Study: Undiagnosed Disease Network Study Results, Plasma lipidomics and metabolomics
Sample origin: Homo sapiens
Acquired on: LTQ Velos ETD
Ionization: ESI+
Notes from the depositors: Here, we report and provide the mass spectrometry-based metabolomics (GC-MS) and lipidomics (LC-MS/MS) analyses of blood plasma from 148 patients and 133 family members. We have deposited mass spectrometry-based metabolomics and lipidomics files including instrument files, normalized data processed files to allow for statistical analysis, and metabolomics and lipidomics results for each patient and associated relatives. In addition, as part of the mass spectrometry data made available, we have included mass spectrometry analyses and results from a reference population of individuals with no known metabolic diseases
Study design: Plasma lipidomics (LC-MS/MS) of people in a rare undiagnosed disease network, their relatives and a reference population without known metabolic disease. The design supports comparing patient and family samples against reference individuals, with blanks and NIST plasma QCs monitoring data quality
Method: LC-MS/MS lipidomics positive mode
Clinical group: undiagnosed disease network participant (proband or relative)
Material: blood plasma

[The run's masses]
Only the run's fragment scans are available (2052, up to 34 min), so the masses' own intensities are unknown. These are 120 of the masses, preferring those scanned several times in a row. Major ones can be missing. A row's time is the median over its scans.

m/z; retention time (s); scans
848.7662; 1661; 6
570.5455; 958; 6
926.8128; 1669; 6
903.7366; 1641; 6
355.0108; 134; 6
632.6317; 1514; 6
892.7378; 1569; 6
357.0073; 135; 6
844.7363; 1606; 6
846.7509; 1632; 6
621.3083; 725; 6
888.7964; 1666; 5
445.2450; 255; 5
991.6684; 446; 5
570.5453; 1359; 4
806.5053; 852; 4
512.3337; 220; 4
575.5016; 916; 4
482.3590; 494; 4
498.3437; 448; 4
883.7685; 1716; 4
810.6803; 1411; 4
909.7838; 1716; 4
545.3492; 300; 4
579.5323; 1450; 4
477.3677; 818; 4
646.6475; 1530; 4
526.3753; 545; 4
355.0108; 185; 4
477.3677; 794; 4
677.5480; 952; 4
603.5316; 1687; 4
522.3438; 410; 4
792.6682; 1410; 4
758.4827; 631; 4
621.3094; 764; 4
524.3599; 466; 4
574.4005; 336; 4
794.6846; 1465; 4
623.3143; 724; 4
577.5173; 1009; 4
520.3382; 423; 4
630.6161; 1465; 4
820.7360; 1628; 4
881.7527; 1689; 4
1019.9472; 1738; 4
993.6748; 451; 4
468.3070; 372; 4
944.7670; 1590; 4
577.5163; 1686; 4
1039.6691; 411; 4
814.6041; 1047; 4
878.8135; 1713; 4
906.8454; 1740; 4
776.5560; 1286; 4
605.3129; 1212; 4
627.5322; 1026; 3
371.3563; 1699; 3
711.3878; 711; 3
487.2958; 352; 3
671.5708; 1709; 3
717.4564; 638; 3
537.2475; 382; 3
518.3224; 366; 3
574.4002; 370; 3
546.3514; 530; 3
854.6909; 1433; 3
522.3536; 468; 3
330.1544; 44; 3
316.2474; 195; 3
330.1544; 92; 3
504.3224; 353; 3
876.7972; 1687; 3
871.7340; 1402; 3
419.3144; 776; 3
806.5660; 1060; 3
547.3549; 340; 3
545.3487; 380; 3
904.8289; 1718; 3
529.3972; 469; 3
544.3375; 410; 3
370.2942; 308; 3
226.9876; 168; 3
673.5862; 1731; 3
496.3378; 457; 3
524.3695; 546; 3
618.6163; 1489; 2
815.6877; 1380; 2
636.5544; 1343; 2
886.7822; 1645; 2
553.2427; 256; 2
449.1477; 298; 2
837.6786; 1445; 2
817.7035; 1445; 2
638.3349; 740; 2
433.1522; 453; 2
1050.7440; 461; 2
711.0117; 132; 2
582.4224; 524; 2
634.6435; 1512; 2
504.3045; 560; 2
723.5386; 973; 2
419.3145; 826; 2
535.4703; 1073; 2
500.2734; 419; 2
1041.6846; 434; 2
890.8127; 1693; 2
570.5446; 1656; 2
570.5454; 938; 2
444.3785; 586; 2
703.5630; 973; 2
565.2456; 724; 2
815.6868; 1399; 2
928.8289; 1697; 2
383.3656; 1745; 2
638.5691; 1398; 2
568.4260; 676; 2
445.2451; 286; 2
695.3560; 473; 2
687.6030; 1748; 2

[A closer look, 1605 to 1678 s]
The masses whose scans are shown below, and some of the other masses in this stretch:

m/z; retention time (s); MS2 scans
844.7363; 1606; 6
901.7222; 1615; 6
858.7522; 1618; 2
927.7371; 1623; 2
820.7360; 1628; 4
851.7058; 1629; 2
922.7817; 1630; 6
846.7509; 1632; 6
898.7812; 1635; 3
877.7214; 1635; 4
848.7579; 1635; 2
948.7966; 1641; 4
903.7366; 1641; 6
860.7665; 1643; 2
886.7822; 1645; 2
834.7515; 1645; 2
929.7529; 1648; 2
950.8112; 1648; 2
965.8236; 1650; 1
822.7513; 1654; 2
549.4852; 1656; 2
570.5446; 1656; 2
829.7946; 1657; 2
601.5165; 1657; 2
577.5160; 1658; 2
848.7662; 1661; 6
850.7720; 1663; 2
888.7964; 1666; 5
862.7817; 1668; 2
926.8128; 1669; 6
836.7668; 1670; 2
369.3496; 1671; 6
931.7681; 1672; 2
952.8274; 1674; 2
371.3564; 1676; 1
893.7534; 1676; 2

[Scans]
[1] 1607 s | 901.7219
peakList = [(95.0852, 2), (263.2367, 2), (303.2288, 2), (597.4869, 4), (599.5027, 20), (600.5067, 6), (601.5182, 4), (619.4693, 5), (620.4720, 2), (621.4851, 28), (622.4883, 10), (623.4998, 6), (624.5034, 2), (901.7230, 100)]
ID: Ion formula probably C57H98NaO6+.
Peak assignments:
- m/z 901.7230 C57H98NaO6+ precursor
- m/z 601.5182 C39H69O4+
- m/z 599.5027 C39H67O4+
- m/z 597.4869 C39H65O4+
- m/z 303.2288 C18H32NaO2+
- m/z 263.2367 C18H31O+
- m/z 95.0852 C7H11+

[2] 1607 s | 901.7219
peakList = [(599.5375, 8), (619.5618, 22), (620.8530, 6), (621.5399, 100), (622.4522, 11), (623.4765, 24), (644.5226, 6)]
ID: Ion formula probably C57H98NaO6+.
Peak assignments:
- m/z 621.5399 C37H74NaO5+
- m/z 619.5618 C38H76NaO4+

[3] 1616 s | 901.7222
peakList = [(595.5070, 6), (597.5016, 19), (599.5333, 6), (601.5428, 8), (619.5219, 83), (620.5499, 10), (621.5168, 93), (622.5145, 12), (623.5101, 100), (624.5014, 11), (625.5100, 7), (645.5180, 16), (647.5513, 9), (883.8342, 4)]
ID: The ion is C57H98NaO6+. A better scan would help confirm this.

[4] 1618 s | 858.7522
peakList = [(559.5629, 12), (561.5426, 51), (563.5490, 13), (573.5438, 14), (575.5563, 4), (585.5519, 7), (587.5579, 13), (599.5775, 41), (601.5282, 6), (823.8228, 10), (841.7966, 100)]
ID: Ion formula probably C54H100NO6+. A better scan would help confirm this.

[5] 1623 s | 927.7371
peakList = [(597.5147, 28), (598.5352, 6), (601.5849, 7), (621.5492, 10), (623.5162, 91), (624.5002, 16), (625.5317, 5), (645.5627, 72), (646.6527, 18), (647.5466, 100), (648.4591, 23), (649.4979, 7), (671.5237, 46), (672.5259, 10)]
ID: The ion is C59H100NaO6+. A better scan would help confirm this.

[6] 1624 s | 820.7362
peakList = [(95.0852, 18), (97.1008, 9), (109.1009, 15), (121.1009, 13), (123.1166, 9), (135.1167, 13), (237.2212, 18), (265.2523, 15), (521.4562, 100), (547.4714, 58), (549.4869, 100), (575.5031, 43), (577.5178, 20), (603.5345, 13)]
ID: Lipid: TG 48:2 (C51H94O6, [M+NH4]+).
Peak assignments:
- m/z 603.5345 C39H71O4+
- m/z 577.5178 C37H69O4+
- m/z 575.5031 C37H67O4+
- m/z 549.4869 C35H65O4+
- m/z 547.4714 C35H63O4+
- m/z 521.4562 C33H61O4+
- m/z 265.2523 C18H33O+
- m/z 237.2212 C16H29O+
- m/z 135.1167 C10H15+
- m/z 123.1166 C9H15+
- m/z 121.1009 C9H13+
- m/z 109.1009 C8H13+
- m/z 97.1008 C7H13+
- m/z 95.0852 C7H11+

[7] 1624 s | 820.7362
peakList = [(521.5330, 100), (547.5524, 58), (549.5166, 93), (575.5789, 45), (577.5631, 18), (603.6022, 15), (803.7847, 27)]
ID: Ion formula probably C51H98NO6+.

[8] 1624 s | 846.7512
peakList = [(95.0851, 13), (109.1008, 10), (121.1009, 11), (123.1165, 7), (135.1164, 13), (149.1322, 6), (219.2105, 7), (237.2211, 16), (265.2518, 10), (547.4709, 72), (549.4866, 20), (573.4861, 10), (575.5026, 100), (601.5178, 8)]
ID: triacylglycerol; TG 50:3; C53H96O6; [M+NH4]+.
Peak assignments:
- m/z 601.5178 C39H69O4+
- m/z 575.5026 C37H67O4+
- m/z 573.4861 C37H65O4+
- m/z 549.4866 C35H65O4+
- m/z 547.4709 C35H63O4+
- m/z 265.2518 C18H33O+
- m/z 237.2211 C16H29O+
- m/z 219.2105 C16H27+
- m/z 149.1322 C11H17+
- m/z 135.1164 C10H15+
- m/z 123.1165 C9H15+
- m/z 121.1009 C9H13+
- m/z 109.1008 C8H13+
- m/z 95.0851 C7H11+

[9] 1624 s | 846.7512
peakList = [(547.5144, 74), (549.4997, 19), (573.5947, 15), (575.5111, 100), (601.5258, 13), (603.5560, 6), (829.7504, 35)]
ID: Ion formula probably C53H100NO6+. A better scan would help confirm this. Estimated probability 0.83.
Peak assignments:
- m/z 829.7504 C53H99NO5+•
- m/z 603.5560 C36H75O6+
- m/z 573.5947 C40H77O+

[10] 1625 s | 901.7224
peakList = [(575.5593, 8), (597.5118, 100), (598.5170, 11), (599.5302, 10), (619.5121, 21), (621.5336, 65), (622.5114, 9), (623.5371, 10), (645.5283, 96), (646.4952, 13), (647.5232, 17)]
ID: The ion is C57H98NaO6+. A better scan would help confirm this.

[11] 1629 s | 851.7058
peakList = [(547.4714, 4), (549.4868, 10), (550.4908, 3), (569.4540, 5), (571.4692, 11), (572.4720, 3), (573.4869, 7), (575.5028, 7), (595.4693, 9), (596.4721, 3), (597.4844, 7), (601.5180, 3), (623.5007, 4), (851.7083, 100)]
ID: Elutes with scan 8, and the two masses fit one molecule, C53H96O6, as [M+NH4]+ there and [M+Na]+ here. The ion is then C53H96NaO6+.
Peak assignments:
- m/z 851.7083 C53H96NaO6+ precursor
- m/z 623.5007 C39H68NaO4+
- m/z 601.5180 C39H69O4+
- m/z 595.4693 C37H64NaO4+
- m/z 575.5028 C37H67O4+
- m/z 573.4869 C37H65O4+
- m/z 549.4868 C35H65O4+
- m/z 547.4714 C35H63O4+

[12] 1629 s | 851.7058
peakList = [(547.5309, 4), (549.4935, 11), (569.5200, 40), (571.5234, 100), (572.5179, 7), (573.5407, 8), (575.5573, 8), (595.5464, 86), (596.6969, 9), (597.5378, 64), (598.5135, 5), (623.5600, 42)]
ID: Appears at about the same time as scan 8, and together they fit one molecule, C53H96O6, as [M+NH4]+ there and [M+Na]+ here. That would make the ion C53H96NaO6+.

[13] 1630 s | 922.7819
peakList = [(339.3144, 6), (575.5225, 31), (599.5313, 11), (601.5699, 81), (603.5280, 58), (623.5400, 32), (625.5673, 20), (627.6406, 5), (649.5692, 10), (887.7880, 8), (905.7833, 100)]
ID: The ion is C59H104NO6+. Estimated probability 1.00. Class: Glycerolipids.
Peak assignments:
- m/z 905.7833 C59H103NO5+•
- m/z 627.6406 C44H83O+
- m/z 623.5400 C42H71O3+
- m/z 601.5699 C44H73+
- m/z 575.5225 C34H71O6+

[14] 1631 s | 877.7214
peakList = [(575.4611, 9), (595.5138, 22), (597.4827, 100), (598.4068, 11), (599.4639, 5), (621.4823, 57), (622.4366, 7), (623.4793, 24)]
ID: Ion formula probably C55H98NaO6+.
Peak assignments:
- m/z 621.4823 C39H66NaO4+
- m/z 597.4827 C37H66NaO4+
- m/z 575.4611 C34H64NaO5+

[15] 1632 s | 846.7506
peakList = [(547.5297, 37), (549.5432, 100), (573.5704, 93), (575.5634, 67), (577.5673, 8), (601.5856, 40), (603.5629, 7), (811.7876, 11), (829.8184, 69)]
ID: Ion formula probably C53H100NO6+. A better scan would help confirm this.

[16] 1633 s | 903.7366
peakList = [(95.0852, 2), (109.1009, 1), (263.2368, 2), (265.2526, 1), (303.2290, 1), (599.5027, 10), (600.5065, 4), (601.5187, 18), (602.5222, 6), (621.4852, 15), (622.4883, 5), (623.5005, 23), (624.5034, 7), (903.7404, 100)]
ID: Likely formula C57H100O6 ([M+Na]+, ion C57H100NaO6+). Estimated probability 0.93. Class: Glycerolipids.
Peak assignments:
- m/z 903.7404 C57H100NaO6+ precursor
- m/z 601.5187 C39H69O4+
- m/z 599.5027 C39H67O4+
- m/z 303.2290 C18H32NaO2+
- m/z 265.2526 C18H33O+
- m/z 263.2368 C18H31O+
- m/z 109.1009 C8H13+
- m/z 95.0852 C7H11+

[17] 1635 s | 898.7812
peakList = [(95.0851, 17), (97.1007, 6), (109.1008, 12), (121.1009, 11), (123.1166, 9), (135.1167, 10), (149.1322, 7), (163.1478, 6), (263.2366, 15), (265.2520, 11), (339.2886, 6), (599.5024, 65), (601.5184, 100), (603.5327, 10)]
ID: Lipid: TG 54:5 (C57H100O6, [M+NH4]+).
Peak assignments:
- m/z 603.5327 C39H71O4+
- m/z 601.5184 C39H69O4+
- m/z 599.5024 C39H67O4+
- m/z 339.2886 C21H39O3+
- m/z 265.2520 C18H33O+
- m/z 263.2366 C18H31O+
- m/z 163.1478 C12H19+
- m/z 149.1322 C11H17+
- m/z 135.1167 C10H15+
- m/z 123.1166 C9H15+
- m/z 121.1009 C9H13+
- m/z 109.1008 C8H13+
- m/z 97.1007 C7H13+
- m/z 95.0851 C7H11+

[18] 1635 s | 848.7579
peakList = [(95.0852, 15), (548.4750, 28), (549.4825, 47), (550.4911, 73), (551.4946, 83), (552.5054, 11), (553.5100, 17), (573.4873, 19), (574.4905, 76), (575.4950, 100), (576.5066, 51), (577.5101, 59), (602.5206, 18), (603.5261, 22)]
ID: The ion is C53H100NO6+. What was isolated is the M+2 isotope of that ion.

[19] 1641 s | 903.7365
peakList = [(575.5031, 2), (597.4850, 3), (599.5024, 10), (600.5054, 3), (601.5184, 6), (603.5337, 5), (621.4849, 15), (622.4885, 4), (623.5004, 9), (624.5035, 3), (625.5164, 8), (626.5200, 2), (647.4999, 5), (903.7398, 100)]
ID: Ion formula probably C57H100NaO6+.
Peak assignments:
- m/z 903.7398 C57H100NaO6+ precursor
- m/z 647.4999 C41H68NaO4+
- m/z 603.5337 C39H71O4+
- m/z 601.5184 C39H69O4+
- m/z 599.5024 C39H67O4+
- m/z 575.5031 C37H67O4+

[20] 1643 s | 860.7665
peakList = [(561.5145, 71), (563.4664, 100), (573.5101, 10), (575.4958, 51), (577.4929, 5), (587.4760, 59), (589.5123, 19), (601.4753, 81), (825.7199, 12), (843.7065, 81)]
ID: Ion formula probably C54H102NO6+. A better scan would help confirm this.

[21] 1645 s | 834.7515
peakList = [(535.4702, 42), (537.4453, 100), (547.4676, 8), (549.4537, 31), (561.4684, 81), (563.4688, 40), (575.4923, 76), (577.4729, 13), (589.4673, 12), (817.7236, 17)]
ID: The ion is C52H100NO6+. A better scan would help confirm this.

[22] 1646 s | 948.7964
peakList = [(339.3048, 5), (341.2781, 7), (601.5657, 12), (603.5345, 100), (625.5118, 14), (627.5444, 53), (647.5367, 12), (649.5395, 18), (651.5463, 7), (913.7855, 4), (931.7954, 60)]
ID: The ion is C61H106NO6+. A better scan would help confirm this. Estimated probability 0.97.
Peak assignments:
- m/z 931.7954 C61H105NO5+•
- m/z 649.5395 C40H73O6+
- m/z 647.5367 C44H71O3+
- m/z 603.5345 C39H71O4+
- m/z 339.3048 C25H39+

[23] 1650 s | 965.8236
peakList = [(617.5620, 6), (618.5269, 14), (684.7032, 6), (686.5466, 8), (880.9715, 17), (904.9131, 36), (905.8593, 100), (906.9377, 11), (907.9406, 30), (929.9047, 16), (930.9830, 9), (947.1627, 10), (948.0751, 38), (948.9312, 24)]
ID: Ion formula probably C61H109N2O6+. This ion alone may not settle the call. Much of the strong signal is not assigned to this ion.

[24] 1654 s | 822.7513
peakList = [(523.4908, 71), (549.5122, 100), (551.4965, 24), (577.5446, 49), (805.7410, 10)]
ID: Ion formula probably C51H100NO6+.

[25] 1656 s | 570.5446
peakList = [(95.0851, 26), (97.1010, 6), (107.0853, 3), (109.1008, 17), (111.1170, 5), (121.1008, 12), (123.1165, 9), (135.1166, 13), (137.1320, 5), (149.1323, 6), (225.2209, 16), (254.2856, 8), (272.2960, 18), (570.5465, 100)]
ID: By mass alone: 149.1323 C11H17+, 137.1320 C10H17+, 135.1166 C10H15+, 123.1165 C9H15+, 121.1008 C9H13+, 111.1170 C8H15+, 109.1008 C8H13+, 107.0853 C8H11+, 97.1010 C7H13+, 95.0851 C7H11+.

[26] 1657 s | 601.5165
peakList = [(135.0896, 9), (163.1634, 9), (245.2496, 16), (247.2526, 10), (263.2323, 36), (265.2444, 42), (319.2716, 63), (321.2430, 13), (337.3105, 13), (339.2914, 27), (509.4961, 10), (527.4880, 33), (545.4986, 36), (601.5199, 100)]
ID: Ion formula probably C39H69O4+. Much of the strong signal is not assigned to this ion.

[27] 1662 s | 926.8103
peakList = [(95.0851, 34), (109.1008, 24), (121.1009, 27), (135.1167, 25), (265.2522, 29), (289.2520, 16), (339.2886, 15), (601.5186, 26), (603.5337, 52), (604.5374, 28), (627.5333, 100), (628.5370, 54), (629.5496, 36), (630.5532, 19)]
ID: Lipid: TG 56:5 (C59H104O6, [M+NH4]+).
Peak assignments:
- m/z 629.5496 C41H73O4+
- m/z 627.5333 C41H71O4+
- m/z 603.5337 C39H71O4+
- m/z 601.5186 C39H69O4+
- m/z 339.2886 C21H39O3+
- m/z 289.2520 C20H33O+
- m/z 265.2522 C18H33O+
- m/z 135.1167 C10H15+
- m/z 121.1009 C9H13+
- m/z 109.1008 C8H13+
- m/z 95.0851 C7H11+

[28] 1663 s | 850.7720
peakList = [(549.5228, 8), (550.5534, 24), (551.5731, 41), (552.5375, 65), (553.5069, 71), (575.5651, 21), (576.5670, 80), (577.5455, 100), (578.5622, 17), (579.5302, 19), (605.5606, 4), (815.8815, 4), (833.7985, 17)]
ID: Ion formula probably C53H102NO6+. What was isolated is the M+2 isotope of that ion.

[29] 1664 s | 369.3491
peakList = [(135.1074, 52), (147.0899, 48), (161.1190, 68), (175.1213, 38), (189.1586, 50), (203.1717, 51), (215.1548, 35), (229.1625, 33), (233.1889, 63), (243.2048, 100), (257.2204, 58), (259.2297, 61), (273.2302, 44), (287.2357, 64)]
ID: The ion is C27H45+. A better scan would help confirm this. Much of the strong signal is not assigned to this ion.

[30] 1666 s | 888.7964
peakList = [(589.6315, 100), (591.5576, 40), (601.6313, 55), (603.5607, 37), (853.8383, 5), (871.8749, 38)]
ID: Ion formula probably C56H106NO6+.

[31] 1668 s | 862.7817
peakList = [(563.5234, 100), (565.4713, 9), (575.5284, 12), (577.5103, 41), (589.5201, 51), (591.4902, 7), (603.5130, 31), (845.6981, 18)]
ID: The ion is C54H104NO6+.

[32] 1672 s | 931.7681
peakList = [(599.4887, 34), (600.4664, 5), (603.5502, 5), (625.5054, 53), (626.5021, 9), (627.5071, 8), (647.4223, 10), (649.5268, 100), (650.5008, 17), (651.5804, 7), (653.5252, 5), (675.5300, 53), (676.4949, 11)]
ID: Elutes with scan 27, and the two masses fit one molecule, C59H104O6, as [M+NH4]+ there and [M+Na]+ here. So this ion is probably C59H104NaO6+.

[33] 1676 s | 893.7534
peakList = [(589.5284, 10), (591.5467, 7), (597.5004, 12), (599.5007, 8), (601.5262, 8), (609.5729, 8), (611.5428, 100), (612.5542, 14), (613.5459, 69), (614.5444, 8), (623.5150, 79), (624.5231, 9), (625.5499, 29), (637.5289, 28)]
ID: The ion is C56H102NaO6+. A better scan would help confirm this.

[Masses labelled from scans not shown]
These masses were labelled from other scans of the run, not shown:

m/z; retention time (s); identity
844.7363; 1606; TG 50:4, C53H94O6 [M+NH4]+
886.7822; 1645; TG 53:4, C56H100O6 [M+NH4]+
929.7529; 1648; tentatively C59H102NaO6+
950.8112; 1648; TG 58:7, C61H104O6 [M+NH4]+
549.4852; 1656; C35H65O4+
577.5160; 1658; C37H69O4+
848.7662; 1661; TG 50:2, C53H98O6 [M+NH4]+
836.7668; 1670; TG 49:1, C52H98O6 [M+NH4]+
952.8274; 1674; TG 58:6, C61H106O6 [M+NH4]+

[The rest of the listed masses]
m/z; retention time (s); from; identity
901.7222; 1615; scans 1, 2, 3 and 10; tentatively C57H98NaO6+
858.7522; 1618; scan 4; tentatively C54H100NO6+
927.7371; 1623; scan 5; probably C59H100NaO6+
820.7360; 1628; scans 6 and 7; TG 48:2, C51H94O6 [M+NH4]+
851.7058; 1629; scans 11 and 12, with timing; probably [M+Na]+ of the molecule that gives 846.7509 (TG 50:3)
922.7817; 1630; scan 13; C59H104NO6+
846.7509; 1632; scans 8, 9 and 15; TG 50:3, C53H96O6 [M+NH4]+
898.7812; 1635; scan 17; TG 54:5, C57H100O6 [M+NH4]+
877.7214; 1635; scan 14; tentatively C55H98NaO6+
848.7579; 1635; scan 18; perhaps an isotope peak of C53H100NO6+
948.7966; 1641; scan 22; probably C61H106NO6+
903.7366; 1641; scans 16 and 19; probably C57H100O6 [M+Na]+
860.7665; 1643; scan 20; tentatively C54H102NO6+
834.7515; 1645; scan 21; probably C52H100NO6+
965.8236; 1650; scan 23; tentatively C61H109N2O6+ (the spectrum may be mixed)
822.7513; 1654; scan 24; tentatively C51H100NO6+
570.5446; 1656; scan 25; not assigned
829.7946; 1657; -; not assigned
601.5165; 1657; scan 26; tentatively C39H69O4+ (the spectrum may be mixed)
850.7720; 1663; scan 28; perhaps an isotope peak of C53H102NO6+
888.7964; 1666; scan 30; tentatively C56H106NO6+
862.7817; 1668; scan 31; probably C54H104NO6+
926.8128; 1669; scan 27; TG 56:5, C59H104O6 [M+NH4]+
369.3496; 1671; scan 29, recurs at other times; probably C27H45+ (the spectrum may be mixed) (perhaps background, or a peak's tail)
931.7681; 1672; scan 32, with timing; probably [M+Na]+ of the molecule that gives 926.8128 (TG 56:5)
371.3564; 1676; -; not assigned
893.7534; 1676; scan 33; probably C56H102NaO6+

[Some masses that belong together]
- At 1632 s, 2 masses probably come from one molecule, TG 50:3 (C53H96O6): 846.7509 [M+NH4]+ and 851.7058 [M+Na]+.
- At 1669 s, 2 masses probably come from one molecule, TG 56:5 (C59H104O6): 926.8128 [M+NH4]+ and 931.7681 [M+Na]+.